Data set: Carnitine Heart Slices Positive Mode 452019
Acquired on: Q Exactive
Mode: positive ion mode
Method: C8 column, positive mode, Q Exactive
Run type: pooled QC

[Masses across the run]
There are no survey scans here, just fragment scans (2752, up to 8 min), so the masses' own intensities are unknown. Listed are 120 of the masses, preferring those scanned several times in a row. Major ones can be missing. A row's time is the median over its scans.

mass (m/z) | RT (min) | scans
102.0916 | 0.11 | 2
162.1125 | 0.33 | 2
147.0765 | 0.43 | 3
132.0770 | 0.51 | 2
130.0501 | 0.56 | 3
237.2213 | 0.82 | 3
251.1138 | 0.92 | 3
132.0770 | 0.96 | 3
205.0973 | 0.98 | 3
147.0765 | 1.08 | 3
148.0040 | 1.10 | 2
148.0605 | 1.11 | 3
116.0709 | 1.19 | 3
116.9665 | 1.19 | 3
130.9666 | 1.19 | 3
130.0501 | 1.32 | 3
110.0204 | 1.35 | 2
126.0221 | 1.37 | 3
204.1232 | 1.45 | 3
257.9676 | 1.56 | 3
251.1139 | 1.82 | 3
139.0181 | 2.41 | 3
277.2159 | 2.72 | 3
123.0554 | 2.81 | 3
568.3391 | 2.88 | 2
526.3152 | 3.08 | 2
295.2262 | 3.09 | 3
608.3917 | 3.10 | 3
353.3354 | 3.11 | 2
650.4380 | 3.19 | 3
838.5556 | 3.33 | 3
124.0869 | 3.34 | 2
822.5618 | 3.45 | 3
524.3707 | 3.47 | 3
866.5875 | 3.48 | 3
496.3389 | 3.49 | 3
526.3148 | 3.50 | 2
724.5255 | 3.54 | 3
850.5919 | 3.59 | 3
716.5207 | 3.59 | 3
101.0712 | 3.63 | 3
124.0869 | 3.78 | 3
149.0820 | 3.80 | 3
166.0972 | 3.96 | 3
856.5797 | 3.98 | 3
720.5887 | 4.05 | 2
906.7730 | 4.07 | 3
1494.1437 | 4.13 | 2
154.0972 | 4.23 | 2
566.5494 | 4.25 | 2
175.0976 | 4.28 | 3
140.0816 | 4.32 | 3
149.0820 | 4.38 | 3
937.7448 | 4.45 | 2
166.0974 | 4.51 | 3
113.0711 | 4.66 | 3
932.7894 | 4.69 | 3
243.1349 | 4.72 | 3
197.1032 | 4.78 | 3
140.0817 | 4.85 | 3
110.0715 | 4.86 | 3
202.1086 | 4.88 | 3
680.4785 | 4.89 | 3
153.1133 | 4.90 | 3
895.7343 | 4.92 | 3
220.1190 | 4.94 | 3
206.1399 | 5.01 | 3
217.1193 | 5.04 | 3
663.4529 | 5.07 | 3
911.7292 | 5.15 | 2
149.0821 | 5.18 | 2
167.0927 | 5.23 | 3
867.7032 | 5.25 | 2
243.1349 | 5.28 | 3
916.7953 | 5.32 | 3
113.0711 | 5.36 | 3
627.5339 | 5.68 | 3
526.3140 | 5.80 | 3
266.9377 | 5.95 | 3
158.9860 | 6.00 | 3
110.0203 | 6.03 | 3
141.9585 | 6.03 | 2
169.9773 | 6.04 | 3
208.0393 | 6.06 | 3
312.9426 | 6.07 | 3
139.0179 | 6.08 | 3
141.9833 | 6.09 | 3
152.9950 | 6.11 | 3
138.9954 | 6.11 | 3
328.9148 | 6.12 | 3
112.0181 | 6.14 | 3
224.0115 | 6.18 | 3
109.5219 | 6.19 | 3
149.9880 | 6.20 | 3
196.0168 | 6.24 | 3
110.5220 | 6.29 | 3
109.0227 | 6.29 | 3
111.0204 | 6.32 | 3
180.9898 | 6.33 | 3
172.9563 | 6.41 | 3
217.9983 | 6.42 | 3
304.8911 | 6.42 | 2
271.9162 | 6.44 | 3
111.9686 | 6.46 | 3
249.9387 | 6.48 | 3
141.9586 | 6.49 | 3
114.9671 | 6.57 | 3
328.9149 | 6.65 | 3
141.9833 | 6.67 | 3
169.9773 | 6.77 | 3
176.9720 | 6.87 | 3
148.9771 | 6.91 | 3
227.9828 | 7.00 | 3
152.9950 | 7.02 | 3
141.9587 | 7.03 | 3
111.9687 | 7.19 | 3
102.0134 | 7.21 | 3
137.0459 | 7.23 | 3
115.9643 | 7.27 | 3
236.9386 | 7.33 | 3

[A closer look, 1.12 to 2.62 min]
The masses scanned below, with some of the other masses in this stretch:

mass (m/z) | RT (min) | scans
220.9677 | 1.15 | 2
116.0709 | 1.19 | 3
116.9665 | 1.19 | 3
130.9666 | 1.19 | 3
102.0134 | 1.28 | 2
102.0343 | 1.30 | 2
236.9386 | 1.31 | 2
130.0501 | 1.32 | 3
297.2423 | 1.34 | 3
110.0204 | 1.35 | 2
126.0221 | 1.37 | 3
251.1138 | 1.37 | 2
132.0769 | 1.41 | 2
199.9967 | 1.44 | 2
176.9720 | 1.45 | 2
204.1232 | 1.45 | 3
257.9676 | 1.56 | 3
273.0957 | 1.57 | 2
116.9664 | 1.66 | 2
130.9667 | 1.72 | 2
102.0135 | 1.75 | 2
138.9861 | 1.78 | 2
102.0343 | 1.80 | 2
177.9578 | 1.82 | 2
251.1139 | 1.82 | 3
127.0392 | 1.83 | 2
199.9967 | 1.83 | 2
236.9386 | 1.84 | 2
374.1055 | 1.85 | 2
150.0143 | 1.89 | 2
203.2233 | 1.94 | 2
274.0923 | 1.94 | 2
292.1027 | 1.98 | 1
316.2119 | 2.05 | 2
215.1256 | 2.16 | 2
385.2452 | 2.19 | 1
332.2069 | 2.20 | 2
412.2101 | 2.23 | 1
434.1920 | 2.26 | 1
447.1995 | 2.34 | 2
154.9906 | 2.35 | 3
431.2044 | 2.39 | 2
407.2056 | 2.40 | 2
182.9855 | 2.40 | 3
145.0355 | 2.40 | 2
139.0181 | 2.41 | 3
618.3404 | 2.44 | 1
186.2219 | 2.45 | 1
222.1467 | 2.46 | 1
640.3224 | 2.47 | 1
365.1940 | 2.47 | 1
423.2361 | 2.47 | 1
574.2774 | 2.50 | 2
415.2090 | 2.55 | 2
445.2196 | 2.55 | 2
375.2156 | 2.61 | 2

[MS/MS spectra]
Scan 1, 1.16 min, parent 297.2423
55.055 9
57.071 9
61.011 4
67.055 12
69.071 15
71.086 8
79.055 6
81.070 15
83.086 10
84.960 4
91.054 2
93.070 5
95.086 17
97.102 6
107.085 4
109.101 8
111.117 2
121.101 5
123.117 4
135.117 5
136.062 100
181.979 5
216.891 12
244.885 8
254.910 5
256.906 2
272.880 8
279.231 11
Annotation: The ion is C18H33O3+. Some main peaks are unassigned, so the spectrum may be mixed.

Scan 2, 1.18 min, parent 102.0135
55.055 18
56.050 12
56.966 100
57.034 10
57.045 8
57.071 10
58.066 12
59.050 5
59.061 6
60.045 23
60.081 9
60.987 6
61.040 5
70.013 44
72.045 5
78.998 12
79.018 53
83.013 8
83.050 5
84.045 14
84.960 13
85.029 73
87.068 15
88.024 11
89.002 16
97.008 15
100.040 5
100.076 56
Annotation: Small ions: 57.034 C3H5O+.

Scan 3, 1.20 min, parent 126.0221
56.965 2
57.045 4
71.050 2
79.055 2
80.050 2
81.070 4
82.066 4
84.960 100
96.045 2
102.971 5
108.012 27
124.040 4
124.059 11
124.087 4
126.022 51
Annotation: The ion is C2H8NO3S+. Some main peaks are unassigned, so the spectrum may be mixed.

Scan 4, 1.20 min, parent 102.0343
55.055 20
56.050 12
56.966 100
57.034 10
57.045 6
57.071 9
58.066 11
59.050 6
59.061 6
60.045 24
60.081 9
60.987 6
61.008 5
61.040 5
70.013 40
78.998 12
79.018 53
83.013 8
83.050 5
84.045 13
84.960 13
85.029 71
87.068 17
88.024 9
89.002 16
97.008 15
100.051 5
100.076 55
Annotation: Not annotated.

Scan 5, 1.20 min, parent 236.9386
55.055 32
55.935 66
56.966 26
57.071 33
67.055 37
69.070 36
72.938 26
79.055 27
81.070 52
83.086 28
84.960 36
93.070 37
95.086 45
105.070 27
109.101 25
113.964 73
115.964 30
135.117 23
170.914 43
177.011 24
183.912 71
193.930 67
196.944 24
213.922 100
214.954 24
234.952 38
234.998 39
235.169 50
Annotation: Reads as inorganic or metal-containing ion. A better scan would help confirm this. (p = 0.78)

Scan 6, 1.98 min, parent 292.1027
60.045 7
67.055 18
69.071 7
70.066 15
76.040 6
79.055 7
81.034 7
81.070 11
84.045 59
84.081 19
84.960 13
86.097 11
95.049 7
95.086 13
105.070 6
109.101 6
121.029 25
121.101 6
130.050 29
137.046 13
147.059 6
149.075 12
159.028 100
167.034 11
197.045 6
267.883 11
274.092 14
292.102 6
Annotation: Tentative composition C11H18NO8+. (p = 0.82).
Assigned peaks:
  m/z 60.045 C2H6NO+
  m/z 67.055 C5H7+
  m/z 69.071 C5H9+
  m/z 70.066 C4H8N+
  m/z 76.040 C2H6NO2+
  m/z 79.055 C6H7+
  m/z 81.034 C5H5O+
  m/z 81.070 C6H9+
  m/z 84.045 C4H6NO+
  m/z 84.081 C5H10N+
  m/z 86.097 C5H12N+
  m/z 95.049 C6H7O+
  m/z 95.086 C7H11+
  m/z 105.070 C8H9+
  m/z 109.101 C8H13+
  m/z 121.029 C7H5O2+
  m/z 121.101 C9H13+
  m/z 130.050 C5H8NO3+
  m/z 167.034 C8H7O4+
  m/z 197.045 C9H9O5+
  m/z 274.092 C11H16NO7+
  m/z 292.102 C11H18NO8+ (precursor)

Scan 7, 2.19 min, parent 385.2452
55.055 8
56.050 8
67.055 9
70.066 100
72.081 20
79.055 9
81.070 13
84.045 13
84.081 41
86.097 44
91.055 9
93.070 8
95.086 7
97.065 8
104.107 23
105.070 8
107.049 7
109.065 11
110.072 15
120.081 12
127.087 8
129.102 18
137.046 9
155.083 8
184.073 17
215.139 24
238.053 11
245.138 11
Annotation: Small ions: 127.087 C6H11N2O+, 120.081 C8H10N+, 110.072 C5H8N3+, 109.065 C7H9O+, 107.049 C7H7O+, 105.070 C8H9+, 104.107 C5H14NO+, 97.065 C6H9O+, 95.086 C7H11+, 93.070 C7H9+, 91.055 C7H7+, 86.097 C5H12N+, 84.081 C5H10N+, 84.045 C4H6NO+, 81.070 C6H9+, 79.055 C6H7+, 72.081 C4H10N+, 70.066 C4H8N+, 67.055 C5H7+, 56.050 C3H6N+, 55.055 C4H7+.

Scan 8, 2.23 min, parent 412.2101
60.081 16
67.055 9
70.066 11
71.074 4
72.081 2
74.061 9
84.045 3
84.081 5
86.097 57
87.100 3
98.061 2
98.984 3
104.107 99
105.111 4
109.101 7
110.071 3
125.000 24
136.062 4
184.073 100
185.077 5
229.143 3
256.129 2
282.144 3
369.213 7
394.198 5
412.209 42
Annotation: Tentatively the lipid LPC 9:1;O (C17H34NO8P, [M+H]+). (p = 0.75).
Assigned peaks:
  m/z 60.081 C3H10N+
  m/z 67.055 C5H7+
  m/z 70.066 C4H8N+
  m/z 74.061 C3H8NO+
  m/z 84.081 C5H10N+
  m/z 86.097 C5H12N+
  m/z 104.107 C5H14NO+
  m/z 109.101 C8H13+
  m/z 125.000 C2H6O4P+
  m/z 136.062 C4H10NO4+
  m/z 184.073 C5H15NO4P+
  m/z 394.198 C17H33NO7P+
  m/z 412.209 C17H35NO8P+ (precursor)

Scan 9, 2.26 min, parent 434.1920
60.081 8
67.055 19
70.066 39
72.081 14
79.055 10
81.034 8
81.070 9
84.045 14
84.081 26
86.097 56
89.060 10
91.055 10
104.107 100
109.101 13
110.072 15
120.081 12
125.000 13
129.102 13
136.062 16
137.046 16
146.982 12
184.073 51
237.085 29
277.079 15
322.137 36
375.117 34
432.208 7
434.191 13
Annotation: Elutes with scan 8, and the two masses fit one molecule, C17H34NO8P, as [M+H]+ there and [M+Na]+ here. Tentatively the lipid LPC 9:1;O (C17H34NO8P, [M+Na]+). A better scan would help confirm this. (p = 0.69).
Assigned peaks:
  m/z 60.081 C3H10N+
  m/z 67.055 C5H7+
  m/z 70.066 C4H8N+
  m/z 72.081 C4H10N+
  m/z 79.055 C6H7+
  m/z 81.034 C5H5O+
  m/z 81.070 C6H9+
  m/z 84.045 C4H6NO+
  m/z 84.081 C5H10N+
  m/z 86.097 C5H12N+
  m/z 89.060 C4H9O2+
  m/z 91.055 C7H7+
  m/z 104.107 C5H14NO+
  m/z 109.101 C8H13+
  m/z 120.081 C8H10N+
  m/z 146.982 C2H5NaO4P+
  m/z 375.117 C14H25NaO8P+
  m/z 434.191 C17H34NNaO8P+ (precursor)

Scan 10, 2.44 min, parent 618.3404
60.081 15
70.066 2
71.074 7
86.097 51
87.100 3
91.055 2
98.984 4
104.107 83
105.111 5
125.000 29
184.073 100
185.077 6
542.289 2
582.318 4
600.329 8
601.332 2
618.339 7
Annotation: C30H53NO10P+; most likely C30H52NO10P as [M+H]+. No structure assigned. (p = 0.76). Likely class: Glycerophospholipids.
Assigned peaks:
  m/z 60.081 C3H10N+
  m/z 86.097 C5H12N+
  m/z 98.984 H4O4P+
  m/z 104.107 C5H14NO+
  m/z 125.000 C2H6O4P+
  m/z 184.073 C5H15NO4P+
  m/z 582.318 C30H49NO8P+
  m/z 600.329 C30H51NO9P+
  m/z 618.339 C30H53NO10P+ (precursor)

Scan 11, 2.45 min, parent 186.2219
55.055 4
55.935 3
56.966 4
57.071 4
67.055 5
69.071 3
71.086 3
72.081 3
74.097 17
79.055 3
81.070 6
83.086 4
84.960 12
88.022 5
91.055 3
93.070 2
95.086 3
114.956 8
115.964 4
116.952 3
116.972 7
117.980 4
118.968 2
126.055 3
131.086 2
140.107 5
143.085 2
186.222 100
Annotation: Tentative composition C12H28N+.

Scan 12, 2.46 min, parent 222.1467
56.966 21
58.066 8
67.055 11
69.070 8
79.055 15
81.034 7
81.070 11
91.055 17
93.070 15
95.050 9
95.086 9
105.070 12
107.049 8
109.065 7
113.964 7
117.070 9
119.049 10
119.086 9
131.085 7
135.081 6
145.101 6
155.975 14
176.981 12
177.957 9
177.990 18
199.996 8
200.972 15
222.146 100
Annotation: Tentative composition C11H21NNaO2+. This ion alone may not settle the call. (p = 0.81).
Assigned peaks:
  m/z 58.066 C3H8N+
  m/z 67.055 C5H7+
  m/z 69.070 C5H9+
  m/z 79.055 C6H7+
  m/z 81.034 C5H5O+
  m/z 81.070 C6H9+
  m/z 91.055 C7H7+
  m/z 93.070 C7H9+
  m/z 95.050 C6H7O+
  m/z 95.086 C7H11+
  m/z 105.070 C8H9+
  m/z 107.049 C7H7O+
  m/z 109.065 C7H9O+
  m/z 117.070 C9H9+
  m/z 119.086 C9H11+
  m/z 131.085 C10H11+
  m/z 135.081 C9H11O+
  m/z 145.101 C11H13+
  m/z 222.146 C11H21NNaO2+ (precursor)

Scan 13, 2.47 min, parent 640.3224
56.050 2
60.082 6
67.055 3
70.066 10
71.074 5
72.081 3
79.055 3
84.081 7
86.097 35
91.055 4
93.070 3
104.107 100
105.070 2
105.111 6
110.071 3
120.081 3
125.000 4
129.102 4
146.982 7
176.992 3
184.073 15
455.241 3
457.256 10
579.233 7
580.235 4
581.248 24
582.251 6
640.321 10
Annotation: Appears at about the same time as scan 10, and the two masses fit one molecule, C30H52NO10P, as [M+H]+ there and [M+Na]+ here. Tentatively the lipid PC 22:4;O2 (C30H52NO10P, [M+Na]+). This ion alone may not settle the call. (p = 0.54).
Assigned peaks:
  m/z 60.082 C3H10N+
  m/z 70.066 C4H8N+
  m/z 84.081 C5H10N+
  m/z 86.097 C5H12N+
  m/z 91.055 C7H7+
  m/z 104.107 C5H14NO+
  m/z 146.982 C2H5NaO4P+
  m/z 581.248 C27H43NaO10P+
  m/z 640.321 C30H52NNaO10P+ (precursor)

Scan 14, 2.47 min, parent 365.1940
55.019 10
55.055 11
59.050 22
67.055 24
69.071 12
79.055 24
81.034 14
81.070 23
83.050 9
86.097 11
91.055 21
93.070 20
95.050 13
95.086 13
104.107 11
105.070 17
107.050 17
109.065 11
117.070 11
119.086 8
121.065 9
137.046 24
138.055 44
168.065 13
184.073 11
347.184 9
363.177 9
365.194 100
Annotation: Losses from the precursor: H2O to 347.184. Small ions: 121.065 C8H9O+, 119.086 C9H11+, 117.070 C9H9+, 109.065 C7H9O+, 107.050 C7H7O+, 105.070 C8H9+, 104.107 C5H14NO+, 95.086 C7H11+, 95.050 C6H7O+, 93.070 C7H9+, 91.055 C7H7+, 86.097 C5H12N+, 83.050 C5H7O+, 81.070 C6H9+, 81.034 C5H5O+, 79.055 C6H7+, 69.071 C5H9+, 67.055 C5H7+, 59.050 C3H7O+, 55.055 C4H7+, 55.019 C3H3O+.

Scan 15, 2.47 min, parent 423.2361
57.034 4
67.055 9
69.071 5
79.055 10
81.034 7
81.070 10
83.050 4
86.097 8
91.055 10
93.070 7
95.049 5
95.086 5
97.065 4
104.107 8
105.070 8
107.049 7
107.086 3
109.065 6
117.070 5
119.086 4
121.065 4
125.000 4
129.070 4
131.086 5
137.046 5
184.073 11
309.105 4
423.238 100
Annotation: Small ions: 131.086 C10H11+, 129.070 C10H9+, 121.065 C8H9O+, 119.086 C9H11+, 117.070 C9H9+, 109.065 C7H9O+, 107.086 C8H11+, 107.049 C7H7O+, 105.070 C8H9+, 104.107 C5H14NO+, 97.065 C6H9O+, 95.086 C7H11+, 95.049 C6H7O+, 93.070 C7H9+, 91.055 C7H7+, 86.097 C5H12N+, 83.050 C5H7O+, 81.070 C6H9+, 81.034 C5H5O+, 79.055 C6H7+, 69.071 C5H9+, 67.055 C5H7+, 57.034 C3H5O+.

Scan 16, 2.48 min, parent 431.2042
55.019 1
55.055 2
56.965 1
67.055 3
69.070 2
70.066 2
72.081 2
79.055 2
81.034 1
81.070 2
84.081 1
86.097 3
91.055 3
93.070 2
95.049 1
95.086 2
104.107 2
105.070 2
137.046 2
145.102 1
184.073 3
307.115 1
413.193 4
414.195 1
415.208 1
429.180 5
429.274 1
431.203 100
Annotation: Small ions: 145.102 C11H13+, 105.070 C8H9+, 104.107 C5H14NO+, 95.086 C7H11+, 95.049 C6H7O+, 93.070 C7H9+, 91.055 C7H7+, 86.097 C5H12N+, 84.081 C5H10N+, 81.070 C6H9+, 81.034 C5H5O+, 79.055 C6H7+, 72.081 C4H10N+, 70.066 C4H8N+, 69.070 C5H9+, 67.055 C5H7+, 55.055 C4H7+, 55.019 C3H3O+.

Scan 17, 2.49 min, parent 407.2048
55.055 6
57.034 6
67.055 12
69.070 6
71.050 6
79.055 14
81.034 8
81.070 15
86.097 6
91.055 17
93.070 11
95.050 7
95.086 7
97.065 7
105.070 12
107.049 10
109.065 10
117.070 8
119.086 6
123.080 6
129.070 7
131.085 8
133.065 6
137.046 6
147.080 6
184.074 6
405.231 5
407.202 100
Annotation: Small ions: 131.085 C10H11+, 129.070 C10H9+, 119.086 C9H11+, 117.070 C9H9+, 109.065 C7H9O+, 107.049 C7H7O+, 105.070 C8H9+, 97.065 C6H9O+, 95.086 C7H11+, 95.050 C6H7O+, 93.070 C7H9+, 91.055 C7H7+, 86.097 C5H12N+, 81.070 C6H9+, 81.034 C5H5O+, 79.055 C6H7+, 71.050 C4H7O+, 69.070 C5H9+, 67.055 C5H7+, 57.034 C3H5O+, 55.055 C4H7+.

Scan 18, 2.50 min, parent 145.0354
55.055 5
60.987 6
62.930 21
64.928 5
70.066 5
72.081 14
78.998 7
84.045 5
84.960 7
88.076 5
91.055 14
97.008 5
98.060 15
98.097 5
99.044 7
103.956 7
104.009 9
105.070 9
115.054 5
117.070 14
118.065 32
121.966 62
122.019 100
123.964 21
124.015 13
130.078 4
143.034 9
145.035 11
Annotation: Small ions: 99.044 C5H7O2+.

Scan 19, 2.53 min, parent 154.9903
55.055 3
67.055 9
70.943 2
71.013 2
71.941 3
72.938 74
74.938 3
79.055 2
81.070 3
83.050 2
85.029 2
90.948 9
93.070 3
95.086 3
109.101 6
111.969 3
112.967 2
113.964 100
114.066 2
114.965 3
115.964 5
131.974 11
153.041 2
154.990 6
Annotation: Probably not a sample metabolite as such: iron adduct ion, FeC4H7N2O+. (p = 0.94)

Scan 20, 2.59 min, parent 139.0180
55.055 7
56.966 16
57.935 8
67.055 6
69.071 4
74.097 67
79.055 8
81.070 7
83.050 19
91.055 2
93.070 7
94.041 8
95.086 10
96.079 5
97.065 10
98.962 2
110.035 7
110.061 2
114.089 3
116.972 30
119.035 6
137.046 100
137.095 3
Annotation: Reads as inorganic or metal-containing ion. A better scan would help confirm this. (p = 0.78)

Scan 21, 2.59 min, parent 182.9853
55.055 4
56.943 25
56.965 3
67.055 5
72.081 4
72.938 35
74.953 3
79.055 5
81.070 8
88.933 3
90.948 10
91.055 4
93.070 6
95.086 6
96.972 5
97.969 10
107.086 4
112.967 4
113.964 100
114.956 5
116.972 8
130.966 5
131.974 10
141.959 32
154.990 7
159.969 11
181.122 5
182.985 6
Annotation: Reads as inorganic or metal-containing ion. (p = 0.80)

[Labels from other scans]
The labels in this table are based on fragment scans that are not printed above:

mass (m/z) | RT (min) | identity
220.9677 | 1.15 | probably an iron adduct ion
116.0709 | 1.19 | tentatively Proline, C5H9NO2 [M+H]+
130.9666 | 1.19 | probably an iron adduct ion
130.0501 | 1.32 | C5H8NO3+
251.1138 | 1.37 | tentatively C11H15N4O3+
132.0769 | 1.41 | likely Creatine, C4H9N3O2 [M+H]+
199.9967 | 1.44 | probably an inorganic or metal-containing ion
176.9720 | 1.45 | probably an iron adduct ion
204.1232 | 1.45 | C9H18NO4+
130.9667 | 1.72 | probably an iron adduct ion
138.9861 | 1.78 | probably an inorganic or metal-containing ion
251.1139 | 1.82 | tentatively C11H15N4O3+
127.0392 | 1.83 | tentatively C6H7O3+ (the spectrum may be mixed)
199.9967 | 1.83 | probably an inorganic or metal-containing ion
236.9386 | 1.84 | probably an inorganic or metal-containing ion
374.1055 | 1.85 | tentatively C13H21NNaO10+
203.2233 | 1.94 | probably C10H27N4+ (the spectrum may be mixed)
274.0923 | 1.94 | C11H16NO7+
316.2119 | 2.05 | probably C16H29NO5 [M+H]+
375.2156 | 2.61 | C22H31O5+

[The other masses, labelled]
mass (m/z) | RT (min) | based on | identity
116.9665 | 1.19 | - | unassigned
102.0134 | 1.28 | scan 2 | unassigned
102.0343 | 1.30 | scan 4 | unassigned
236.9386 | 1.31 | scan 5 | probably an inorganic or metal-containing ion
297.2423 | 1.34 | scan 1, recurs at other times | probably C18H33O3+ (the spectrum may be mixed) (perhaps background, or a peak's tail)
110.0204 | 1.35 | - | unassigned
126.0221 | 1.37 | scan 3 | probably C2H8NO3S+ (the spectrum may be mixed)
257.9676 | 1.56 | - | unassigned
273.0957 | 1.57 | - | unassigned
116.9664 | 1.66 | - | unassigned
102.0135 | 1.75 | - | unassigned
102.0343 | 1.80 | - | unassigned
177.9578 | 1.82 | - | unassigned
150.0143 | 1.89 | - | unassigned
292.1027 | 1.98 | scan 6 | tentatively C11H18NO8+
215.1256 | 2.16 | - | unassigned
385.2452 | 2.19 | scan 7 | unassigned
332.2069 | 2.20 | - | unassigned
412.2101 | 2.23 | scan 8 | tentatively LPC 9:1;O, C17H34NO8P [M+H]+
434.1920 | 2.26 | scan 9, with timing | probably [M+Na]+ of the molecule that gives 412.2101 (tentatively LPC 9:1;O)
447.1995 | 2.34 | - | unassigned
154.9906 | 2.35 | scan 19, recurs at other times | probably an iron adduct ion (perhaps background, or a peak's tail)
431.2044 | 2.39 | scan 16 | unassigned
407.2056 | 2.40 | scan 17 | unassigned
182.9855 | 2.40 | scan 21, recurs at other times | probably an inorganic or metal-containing ion (perhaps background, or a peak's tail)
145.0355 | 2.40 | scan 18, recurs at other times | unassigned (perhaps background, or a peak's tail)
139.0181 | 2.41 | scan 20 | probably an inorganic or metal-containing ion
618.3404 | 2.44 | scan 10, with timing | probably [M+H]+ of the molecule that gives 640.3224 (tentatively PC 22:4;O2)
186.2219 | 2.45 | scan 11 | tentatively C12H28N+
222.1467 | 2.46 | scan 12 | tentatively C11H21NNaO2+
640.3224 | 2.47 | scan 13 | tentatively PC 22:4;O2, C30H52NO10P [M+Na]+
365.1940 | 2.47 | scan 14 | unassigned
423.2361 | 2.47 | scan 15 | unassigned
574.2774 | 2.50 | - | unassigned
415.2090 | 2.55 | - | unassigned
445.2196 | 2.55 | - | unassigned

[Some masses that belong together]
- At 2.23 min, 2 masses probably come from one molecule, tentatively LPC 9:1;O (C17H34NO8P): 412.2101 [M+H]+ and 434.1920 [M+Na]+.
- At 2.47 min, 2 masses probably come from one molecule, tentatively PC 22:4;O2 (C30H52NO10P): 640.3224 [M+Na]+ and 618.3404 [M+H]+.